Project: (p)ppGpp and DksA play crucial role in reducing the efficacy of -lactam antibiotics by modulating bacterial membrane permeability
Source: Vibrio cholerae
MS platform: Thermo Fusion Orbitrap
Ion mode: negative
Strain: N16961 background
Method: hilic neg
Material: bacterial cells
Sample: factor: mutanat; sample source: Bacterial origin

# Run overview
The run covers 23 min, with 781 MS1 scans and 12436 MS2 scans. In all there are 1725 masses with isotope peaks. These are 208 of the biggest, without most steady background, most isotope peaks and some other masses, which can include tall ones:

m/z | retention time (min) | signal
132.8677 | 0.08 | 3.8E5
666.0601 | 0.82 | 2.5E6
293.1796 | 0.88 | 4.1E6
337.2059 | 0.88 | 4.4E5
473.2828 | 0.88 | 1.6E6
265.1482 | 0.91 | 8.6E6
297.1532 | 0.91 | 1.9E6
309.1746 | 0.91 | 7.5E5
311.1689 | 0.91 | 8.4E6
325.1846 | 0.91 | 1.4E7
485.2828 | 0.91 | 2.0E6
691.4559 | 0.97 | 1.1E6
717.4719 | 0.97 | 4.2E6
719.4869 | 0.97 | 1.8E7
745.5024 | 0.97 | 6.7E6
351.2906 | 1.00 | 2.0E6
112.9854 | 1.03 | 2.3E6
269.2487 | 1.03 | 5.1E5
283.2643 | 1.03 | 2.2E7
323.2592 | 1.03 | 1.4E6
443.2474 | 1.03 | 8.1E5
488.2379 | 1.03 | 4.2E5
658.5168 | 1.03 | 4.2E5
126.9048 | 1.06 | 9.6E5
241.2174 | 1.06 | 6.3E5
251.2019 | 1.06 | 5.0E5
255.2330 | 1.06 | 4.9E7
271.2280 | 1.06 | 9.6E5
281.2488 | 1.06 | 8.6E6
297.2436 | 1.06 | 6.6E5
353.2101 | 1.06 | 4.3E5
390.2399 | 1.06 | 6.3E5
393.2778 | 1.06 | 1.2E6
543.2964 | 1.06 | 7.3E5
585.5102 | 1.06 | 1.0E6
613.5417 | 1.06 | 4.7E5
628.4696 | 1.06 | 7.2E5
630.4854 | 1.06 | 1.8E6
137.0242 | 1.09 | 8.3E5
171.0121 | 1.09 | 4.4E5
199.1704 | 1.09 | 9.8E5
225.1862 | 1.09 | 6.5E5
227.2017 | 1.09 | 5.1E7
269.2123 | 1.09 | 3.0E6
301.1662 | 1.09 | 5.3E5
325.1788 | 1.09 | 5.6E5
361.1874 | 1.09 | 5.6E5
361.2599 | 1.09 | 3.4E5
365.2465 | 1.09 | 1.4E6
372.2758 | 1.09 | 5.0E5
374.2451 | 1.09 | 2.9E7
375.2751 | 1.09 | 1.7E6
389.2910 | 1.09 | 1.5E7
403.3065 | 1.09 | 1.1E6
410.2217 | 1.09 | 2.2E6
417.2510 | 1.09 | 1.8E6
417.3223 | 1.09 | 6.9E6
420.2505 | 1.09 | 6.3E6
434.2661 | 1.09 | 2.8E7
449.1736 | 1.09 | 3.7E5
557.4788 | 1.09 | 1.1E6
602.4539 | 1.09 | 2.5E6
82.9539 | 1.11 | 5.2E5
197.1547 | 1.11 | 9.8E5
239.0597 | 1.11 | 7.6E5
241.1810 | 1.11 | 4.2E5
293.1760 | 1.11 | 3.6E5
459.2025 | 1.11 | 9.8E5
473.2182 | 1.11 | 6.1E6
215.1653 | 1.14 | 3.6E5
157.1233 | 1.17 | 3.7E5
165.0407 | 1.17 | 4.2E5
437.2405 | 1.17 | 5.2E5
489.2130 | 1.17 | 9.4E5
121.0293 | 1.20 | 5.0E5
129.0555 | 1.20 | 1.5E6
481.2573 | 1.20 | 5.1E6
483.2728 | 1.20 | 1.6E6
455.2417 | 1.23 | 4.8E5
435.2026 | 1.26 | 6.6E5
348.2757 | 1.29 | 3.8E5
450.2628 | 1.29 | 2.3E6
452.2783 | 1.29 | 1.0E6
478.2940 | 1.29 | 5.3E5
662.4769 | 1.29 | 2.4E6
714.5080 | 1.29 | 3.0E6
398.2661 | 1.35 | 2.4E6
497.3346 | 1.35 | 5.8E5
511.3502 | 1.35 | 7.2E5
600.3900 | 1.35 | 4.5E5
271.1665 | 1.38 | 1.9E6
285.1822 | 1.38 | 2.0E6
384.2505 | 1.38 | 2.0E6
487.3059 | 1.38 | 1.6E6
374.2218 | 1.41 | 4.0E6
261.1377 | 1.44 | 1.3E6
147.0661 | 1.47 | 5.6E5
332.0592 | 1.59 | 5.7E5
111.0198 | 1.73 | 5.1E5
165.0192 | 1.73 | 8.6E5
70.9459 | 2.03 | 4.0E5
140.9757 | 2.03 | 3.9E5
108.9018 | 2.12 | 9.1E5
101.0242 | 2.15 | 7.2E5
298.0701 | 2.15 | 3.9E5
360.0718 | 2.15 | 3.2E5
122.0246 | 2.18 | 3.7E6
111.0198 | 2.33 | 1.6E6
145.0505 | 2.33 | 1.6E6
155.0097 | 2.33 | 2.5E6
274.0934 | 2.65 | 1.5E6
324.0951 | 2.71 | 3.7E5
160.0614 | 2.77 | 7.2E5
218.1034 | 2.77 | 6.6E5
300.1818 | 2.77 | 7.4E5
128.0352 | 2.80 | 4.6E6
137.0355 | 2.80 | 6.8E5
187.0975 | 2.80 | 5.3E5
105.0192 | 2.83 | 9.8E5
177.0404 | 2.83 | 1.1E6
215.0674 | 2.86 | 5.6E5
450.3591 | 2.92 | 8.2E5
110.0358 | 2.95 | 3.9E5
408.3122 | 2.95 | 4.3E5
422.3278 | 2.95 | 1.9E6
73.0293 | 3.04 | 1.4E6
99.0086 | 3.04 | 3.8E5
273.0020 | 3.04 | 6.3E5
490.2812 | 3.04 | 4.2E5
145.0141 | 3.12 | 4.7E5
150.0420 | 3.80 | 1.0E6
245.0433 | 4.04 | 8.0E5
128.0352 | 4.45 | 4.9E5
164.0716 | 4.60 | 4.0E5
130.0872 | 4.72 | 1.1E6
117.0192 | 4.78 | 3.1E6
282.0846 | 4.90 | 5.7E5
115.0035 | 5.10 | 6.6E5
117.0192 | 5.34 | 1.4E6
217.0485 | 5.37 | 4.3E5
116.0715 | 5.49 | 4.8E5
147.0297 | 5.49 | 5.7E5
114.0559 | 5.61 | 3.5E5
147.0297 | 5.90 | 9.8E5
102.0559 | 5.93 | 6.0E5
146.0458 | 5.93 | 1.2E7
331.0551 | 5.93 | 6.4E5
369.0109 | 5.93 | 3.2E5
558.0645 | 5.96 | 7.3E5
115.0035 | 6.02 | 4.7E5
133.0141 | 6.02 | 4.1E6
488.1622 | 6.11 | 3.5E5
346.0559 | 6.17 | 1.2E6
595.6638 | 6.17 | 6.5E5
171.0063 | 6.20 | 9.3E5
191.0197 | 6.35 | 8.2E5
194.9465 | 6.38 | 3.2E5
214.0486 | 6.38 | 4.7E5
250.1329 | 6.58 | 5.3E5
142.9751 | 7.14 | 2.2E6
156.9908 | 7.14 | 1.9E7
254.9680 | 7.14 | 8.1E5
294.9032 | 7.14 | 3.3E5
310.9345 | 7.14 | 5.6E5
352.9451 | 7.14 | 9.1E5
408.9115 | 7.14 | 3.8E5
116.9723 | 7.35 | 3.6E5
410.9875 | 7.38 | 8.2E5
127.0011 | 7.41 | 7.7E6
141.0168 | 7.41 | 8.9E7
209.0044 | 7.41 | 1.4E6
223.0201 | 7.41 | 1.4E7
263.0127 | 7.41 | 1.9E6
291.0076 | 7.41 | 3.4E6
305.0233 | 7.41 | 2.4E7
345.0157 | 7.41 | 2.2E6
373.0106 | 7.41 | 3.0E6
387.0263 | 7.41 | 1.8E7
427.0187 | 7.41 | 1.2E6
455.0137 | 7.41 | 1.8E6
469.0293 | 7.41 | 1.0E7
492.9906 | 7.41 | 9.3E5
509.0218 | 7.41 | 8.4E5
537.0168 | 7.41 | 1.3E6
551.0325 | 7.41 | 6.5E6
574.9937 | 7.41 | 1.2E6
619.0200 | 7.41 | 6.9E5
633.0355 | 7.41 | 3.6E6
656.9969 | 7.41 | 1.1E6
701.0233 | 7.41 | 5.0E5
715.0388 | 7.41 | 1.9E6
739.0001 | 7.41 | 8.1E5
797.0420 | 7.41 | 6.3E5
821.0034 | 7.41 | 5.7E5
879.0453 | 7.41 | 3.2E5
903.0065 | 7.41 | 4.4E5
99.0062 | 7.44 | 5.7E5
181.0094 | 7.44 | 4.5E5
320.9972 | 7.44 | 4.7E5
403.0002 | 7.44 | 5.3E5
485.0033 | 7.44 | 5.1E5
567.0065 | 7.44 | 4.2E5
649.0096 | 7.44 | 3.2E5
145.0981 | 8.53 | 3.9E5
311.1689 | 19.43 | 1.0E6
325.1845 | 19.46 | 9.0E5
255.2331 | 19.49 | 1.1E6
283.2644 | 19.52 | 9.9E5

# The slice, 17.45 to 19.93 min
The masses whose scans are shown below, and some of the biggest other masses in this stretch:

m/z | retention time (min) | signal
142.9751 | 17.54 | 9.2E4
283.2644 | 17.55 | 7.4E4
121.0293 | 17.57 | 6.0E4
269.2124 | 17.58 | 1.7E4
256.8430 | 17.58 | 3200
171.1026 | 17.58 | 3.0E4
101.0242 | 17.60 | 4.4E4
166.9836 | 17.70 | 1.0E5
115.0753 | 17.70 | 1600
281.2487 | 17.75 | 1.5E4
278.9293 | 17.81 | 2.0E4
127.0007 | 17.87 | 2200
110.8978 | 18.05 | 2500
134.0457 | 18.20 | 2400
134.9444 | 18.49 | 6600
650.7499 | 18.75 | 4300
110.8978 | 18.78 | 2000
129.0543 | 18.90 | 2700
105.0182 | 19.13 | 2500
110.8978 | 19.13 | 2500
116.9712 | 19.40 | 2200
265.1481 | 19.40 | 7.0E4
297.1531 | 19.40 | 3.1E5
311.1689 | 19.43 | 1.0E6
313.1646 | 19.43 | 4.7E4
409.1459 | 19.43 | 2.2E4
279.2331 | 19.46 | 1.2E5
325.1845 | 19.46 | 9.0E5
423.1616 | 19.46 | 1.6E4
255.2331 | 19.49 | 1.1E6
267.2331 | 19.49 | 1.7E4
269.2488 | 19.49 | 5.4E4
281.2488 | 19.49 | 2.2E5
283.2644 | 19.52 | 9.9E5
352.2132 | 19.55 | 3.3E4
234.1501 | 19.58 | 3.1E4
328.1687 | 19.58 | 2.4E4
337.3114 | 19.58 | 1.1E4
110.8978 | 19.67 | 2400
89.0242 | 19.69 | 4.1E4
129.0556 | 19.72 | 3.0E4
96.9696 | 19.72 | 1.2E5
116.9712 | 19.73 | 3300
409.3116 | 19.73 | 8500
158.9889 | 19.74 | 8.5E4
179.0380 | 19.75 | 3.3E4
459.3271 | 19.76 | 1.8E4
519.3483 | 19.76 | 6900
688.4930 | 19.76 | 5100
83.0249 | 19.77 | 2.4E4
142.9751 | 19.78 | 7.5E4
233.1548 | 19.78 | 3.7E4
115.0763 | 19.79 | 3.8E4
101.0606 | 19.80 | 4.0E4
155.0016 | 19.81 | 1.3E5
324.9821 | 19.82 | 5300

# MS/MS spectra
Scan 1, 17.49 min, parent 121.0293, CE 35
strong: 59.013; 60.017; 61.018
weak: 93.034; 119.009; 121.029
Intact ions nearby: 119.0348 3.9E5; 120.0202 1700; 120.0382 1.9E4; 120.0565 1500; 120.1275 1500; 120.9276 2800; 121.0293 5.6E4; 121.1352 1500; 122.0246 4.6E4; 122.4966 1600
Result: Ion C7H5O2-, likely [M-H]- of C7H6O2; structure open.

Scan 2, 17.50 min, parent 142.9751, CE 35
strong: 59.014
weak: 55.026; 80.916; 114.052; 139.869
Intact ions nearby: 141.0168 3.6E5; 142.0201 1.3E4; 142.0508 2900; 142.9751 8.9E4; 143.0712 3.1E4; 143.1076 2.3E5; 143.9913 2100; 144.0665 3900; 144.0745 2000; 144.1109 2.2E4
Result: Best ion formula, uncertain: C2H4ClO5-. This ion alone may not settle the call. Confidence 0.83. The spectrum may be mixed.

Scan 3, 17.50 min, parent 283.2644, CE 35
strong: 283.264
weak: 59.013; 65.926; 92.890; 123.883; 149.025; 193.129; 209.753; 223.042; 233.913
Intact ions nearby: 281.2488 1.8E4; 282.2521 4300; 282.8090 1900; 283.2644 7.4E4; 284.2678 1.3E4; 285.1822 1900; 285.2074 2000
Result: Best ion formula, uncertain: C18H35O2-.

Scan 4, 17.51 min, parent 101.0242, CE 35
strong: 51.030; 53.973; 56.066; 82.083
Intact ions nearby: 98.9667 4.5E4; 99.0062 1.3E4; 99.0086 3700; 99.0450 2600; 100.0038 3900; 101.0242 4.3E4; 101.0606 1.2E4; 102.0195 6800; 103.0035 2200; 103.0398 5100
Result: Best ion formula, uncertain: C4H5O3-. This scan alone may not settle the call. Some main peaks are unassigned, so the spectrum may be mixed.

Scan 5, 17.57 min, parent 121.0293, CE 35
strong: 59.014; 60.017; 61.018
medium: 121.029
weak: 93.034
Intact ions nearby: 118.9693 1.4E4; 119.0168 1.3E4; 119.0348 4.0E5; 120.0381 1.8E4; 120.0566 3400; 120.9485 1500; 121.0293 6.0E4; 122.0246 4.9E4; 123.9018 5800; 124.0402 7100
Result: Ion C7H5O2-, likely [M-H]- of C7H6O2; structure open.

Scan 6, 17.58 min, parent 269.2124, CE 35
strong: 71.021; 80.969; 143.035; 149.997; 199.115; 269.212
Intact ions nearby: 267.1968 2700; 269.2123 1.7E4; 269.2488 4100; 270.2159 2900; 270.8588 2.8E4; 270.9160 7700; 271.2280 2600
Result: Best ion formula, uncertain: C16H29O3-. Some main peaks are unassigned, so the spectrum may be mixed.

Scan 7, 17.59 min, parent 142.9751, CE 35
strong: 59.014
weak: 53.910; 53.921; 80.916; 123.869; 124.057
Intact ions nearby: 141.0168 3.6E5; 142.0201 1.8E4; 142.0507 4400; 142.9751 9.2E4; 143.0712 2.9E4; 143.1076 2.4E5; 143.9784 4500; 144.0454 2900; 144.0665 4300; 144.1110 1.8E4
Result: Best ion formula, uncertain: C2H4ClO5-. This ion alone may not settle the call. Confidence 0.87. The spectrum may be mixed.

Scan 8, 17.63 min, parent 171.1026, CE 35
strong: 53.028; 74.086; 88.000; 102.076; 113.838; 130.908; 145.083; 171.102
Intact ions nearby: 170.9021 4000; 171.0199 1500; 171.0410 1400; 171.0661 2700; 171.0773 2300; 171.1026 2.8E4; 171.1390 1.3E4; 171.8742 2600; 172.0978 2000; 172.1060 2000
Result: Best ion formula, uncertain: C9H15O3-. Some main peaks are unassigned, so the spectrum may be mixed.

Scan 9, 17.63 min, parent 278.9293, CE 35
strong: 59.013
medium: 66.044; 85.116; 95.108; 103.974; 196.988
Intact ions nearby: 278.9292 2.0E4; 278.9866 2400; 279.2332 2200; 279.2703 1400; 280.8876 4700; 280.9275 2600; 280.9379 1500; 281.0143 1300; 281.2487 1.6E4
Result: Probably not a sample metabolite as such: salt cluster ion, C4H6O8ClNaK-. This scan alone may not settle the call. Confidence 0.94.

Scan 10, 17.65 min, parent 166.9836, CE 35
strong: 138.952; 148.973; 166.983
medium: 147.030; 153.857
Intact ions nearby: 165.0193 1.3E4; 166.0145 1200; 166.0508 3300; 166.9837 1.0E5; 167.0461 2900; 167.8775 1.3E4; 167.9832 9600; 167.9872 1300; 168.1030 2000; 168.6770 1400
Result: Likely inorganic or metal-containing ion. Confidence 0.65.

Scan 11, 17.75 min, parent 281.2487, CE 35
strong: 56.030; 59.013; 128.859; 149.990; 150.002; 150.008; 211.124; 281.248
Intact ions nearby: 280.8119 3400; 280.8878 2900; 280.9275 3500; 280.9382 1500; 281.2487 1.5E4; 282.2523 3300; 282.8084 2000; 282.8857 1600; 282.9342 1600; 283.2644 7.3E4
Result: Best ion formula, uncertain: C18H33O2-. Some main peaks are unassigned, so the spectrum may be mixed.

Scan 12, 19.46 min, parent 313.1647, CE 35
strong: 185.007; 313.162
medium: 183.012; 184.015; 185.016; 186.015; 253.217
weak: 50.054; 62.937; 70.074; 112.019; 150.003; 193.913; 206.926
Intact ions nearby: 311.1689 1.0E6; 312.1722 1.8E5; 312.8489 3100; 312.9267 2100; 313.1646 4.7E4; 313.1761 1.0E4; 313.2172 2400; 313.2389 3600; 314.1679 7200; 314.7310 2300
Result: Best ion formula, uncertain: C17H27O3S-. The selected precursor is its M+2 isotope peak.

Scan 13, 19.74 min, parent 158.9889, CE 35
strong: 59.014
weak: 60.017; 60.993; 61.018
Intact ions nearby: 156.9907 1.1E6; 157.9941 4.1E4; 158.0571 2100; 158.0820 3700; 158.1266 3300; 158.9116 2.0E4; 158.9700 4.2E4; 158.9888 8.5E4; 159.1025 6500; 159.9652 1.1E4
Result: Tentative formulas, best first: C3H8ClO3S- 0.14.

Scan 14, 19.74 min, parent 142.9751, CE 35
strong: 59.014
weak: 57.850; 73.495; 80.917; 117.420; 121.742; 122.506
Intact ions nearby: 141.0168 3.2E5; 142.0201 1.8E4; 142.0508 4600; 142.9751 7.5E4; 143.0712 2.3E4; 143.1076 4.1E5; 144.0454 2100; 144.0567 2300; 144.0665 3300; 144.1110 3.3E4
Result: Best ion formula, uncertain: C2H4ClO5-. This ion alone may not settle the call. Confidence 0.81. The spectrum may be mixed.

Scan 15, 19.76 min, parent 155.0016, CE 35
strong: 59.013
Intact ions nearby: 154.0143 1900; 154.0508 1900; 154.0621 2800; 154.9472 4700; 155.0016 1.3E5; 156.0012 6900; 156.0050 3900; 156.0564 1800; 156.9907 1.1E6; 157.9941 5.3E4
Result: Best ion formula, uncertain: C3H7O5S-. The call may need more than this one scan. Confidence 0.84.
Peak formulas, by exact mass:
m/z 59.013 C2H3O2-
Candidates for C3H8O5S [M-H]-, with the chance of each:
LLQ, O=S(=O)(O)CC(O)CO: 0.45
2,2-dihydroxypropane-1-sulfonic acid, CC(O)(O)CS(=O)(=O)O: 0.03
something else: 0.52

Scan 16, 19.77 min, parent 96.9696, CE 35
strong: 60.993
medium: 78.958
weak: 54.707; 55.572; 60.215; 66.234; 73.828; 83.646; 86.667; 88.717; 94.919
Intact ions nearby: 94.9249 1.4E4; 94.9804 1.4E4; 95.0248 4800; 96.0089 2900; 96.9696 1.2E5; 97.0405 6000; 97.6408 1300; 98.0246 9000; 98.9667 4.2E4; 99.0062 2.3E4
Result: Best ion formula, uncertain: CH2ClO3-. This scan alone may not settle the call. Confidence 0.88.
Peak formulas, by exact mass:
m/z 78.958 CClO2-
m/z 60.993 CHO3-
Candidates, with the chance of each:
chloromethanetriol, OC(O)(O)Cl as [M-H]-: 0.21
Carbonic acid, O=C(O)O as [M+Cl]-: 0.12
something else: 0.67

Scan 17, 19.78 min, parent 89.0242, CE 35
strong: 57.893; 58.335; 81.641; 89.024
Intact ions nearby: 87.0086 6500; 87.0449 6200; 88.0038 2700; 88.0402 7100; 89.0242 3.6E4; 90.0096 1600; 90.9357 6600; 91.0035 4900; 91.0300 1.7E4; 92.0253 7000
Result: Best ion formula, uncertain: C3H5O3-. May be an in-source fragment. Some main peaks are unassigned, so the spectrum may be mixed.

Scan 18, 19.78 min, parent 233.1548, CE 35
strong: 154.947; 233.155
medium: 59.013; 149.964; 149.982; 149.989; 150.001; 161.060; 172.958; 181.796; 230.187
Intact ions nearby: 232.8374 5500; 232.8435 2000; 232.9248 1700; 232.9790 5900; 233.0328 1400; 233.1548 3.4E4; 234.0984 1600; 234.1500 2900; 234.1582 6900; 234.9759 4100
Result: Best ion formula, uncertain: C15H21O2-. This scan alone may not settle the call. Some main peaks are unassigned, so the spectrum may be mixed.

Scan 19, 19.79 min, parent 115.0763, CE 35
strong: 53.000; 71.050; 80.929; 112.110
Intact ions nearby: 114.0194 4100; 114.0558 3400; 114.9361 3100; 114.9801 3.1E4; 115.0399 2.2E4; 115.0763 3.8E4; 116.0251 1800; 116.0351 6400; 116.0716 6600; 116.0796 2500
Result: Ion C6H11O2-, likely [M-H]- of C6H12O2; structure open. Some main peaks are unassigned, so the spectrum may be mixed. The spectrum may be mixed.

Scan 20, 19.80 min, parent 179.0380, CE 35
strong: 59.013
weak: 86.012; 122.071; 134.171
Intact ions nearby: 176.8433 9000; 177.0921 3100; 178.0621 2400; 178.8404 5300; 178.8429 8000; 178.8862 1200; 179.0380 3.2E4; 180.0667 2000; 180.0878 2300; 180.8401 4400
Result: Ion C6H11O4S-, likely [M-H]- of C6H12O4S; structure open. Confidence 0.72.
Peak formulas, by exact mass:
m/z 59.013 C2H3O2-

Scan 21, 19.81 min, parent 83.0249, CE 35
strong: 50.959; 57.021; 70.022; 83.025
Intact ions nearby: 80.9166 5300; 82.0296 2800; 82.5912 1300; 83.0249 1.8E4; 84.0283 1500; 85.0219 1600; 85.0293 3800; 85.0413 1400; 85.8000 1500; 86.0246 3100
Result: Best ion formula, uncertain: C3H3N2O-. This scan alone may not settle the call.

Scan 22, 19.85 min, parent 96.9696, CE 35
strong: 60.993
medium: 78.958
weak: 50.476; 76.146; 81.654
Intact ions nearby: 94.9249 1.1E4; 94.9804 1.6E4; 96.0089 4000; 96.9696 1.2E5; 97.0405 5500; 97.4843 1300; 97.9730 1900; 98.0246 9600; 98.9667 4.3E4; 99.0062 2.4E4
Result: Best ion formula, uncertain: CH2ClO3-. This scan alone may not settle the call. Confidence 0.88.
Peak formulas, by exact mass:
m/z 78.958 CClO2-
m/z 60.993 CHO3-
Candidates, with the chance of each:
chloromethanetriol, OC(O)(O)Cl as [M-H]-: 0.21
Carbonic acid, O=C(O)O as [M+Cl]-: 0.12
something else: 0.67

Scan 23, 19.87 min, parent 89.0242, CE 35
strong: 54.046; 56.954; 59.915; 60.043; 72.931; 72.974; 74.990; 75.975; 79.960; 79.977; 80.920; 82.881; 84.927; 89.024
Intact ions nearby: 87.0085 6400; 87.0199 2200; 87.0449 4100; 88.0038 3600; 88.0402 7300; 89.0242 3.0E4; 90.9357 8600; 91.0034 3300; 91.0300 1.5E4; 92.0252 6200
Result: Composition C3H5O3-; not identified further. May be an in-source fragment. Some main peaks are unassigned, so the spectrum may be mixed.

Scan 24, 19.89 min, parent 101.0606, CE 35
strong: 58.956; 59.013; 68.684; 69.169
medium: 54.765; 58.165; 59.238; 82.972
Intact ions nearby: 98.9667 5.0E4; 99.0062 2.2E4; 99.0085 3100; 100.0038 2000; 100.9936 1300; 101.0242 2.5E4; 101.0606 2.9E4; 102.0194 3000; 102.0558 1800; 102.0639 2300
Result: Ion C5H9O2-, likely [M-H]- of C5H10O2; structure open. Some main peaks are unassigned, so the spectrum may be mixed. The spectrum may be mixed.

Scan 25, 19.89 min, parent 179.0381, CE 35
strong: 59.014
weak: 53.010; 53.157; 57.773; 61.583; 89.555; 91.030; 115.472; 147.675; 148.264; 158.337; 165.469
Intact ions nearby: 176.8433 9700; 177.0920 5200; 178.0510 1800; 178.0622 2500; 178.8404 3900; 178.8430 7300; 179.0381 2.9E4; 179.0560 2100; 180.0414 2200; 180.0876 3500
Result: Ion C6H11O4S-, likely [M-H]- of C6H12O4S; structure open. Confidence 0.72.
Peak formulas, by exact mass:
m/z 59.014 C2H3O2-

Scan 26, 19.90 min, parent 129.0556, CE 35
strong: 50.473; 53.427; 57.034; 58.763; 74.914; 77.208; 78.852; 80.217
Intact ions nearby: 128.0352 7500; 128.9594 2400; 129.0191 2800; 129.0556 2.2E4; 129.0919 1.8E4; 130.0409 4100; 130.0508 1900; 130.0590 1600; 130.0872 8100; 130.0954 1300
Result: Best ion formula, uncertain: C6H9O3-. This scan alone may not settle the call. Some main peaks are unassigned, so the spectrum may be mixed. The spectrum may be mixed.

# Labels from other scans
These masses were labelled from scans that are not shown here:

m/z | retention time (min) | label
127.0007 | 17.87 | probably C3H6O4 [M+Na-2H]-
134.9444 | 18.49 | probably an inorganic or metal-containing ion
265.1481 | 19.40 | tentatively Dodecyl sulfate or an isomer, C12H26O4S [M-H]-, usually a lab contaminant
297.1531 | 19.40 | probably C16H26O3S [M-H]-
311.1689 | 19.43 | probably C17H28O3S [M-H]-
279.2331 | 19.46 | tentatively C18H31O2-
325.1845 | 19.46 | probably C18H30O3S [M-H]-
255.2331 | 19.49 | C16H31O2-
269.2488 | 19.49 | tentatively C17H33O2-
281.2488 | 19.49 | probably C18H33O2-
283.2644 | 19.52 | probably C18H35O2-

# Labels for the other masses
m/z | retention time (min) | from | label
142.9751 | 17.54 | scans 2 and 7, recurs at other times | tentatively C2H4ClO5- (the spectrum may be mixed) (perhaps background, or a peak's tail)
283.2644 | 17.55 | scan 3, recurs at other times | tentatively C18H35O2- (perhaps background, or a peak's tail)
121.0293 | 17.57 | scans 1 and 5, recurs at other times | probably C7H6O2 [M-H]- (perhaps background, or a peak's tail)
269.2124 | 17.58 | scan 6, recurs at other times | tentatively C16H29O3- (the spectrum may be mixed) (perhaps background, or a peak's tail)
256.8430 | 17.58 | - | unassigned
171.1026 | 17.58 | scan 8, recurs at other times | tentatively C9H15O3- (the spectrum may be mixed) (perhaps background, or a peak's tail)
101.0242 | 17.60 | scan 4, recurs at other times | tentatively C4H5O3- (the spectrum may be mixed) (perhaps background, or a peak's tail)
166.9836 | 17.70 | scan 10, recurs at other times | probably an inorganic or metal-containing ion (perhaps background, or a peak's tail)
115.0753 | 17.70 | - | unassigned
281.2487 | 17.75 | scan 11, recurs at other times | tentatively C18H33O2- (the spectrum may be mixed) (perhaps background, or a peak's tail)
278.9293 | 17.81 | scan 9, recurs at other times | probably a salt cluster ion (perhaps background, or a peak's tail)
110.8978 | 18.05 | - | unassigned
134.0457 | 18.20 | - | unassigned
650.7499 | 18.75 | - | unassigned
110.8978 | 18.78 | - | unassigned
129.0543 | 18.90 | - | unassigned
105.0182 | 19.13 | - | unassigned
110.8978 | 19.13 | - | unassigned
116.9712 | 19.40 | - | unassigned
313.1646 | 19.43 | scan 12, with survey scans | probably an isotope peak of 311.1689
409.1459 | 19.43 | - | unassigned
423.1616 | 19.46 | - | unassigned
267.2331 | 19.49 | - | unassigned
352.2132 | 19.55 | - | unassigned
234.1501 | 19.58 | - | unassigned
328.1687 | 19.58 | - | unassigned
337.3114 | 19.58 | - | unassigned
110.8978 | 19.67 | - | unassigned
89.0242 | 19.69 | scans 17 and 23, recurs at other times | tentatively C3H5O3- (the spectrum may be mixed) (perhaps background, or a peak's tail)
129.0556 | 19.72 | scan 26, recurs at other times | tentatively C6H9O3- (the spectrum may be mixed) (perhaps background, or a peak's tail)
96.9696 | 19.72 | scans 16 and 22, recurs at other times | tentatively CH2ClO3- (perhaps background, or a peak's tail)
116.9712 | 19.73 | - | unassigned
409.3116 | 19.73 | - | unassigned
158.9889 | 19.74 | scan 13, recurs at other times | unassigned (perhaps background, or a peak's tail)
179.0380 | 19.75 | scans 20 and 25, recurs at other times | probably C6H12O4S [M-H]- (perhaps background, or a peak's tail)
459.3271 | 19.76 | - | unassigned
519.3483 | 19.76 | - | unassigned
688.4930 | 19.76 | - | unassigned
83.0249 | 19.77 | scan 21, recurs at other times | tentatively C3H3N2O- (perhaps background, or a peak's tail)
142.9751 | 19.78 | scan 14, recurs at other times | tentatively C2H4ClO5- (the spectrum may be mixed) (perhaps background, or a peak's tail)
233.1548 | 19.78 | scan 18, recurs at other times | tentatively C15H21O2- (the spectrum may be mixed) (perhaps background, or a peak's tail)
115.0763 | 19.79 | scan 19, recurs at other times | probably C6H12O2 [M-H]- (the spectrum may be mixed) (perhaps background, or a peak's tail)
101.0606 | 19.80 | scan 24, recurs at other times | probably C5H10O2 [M-H]- (the spectrum may be mixed) (perhaps background, or a peak's tail)
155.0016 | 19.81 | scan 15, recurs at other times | tentatively C3H7O5S- (perhaps background, or a peak's tail)
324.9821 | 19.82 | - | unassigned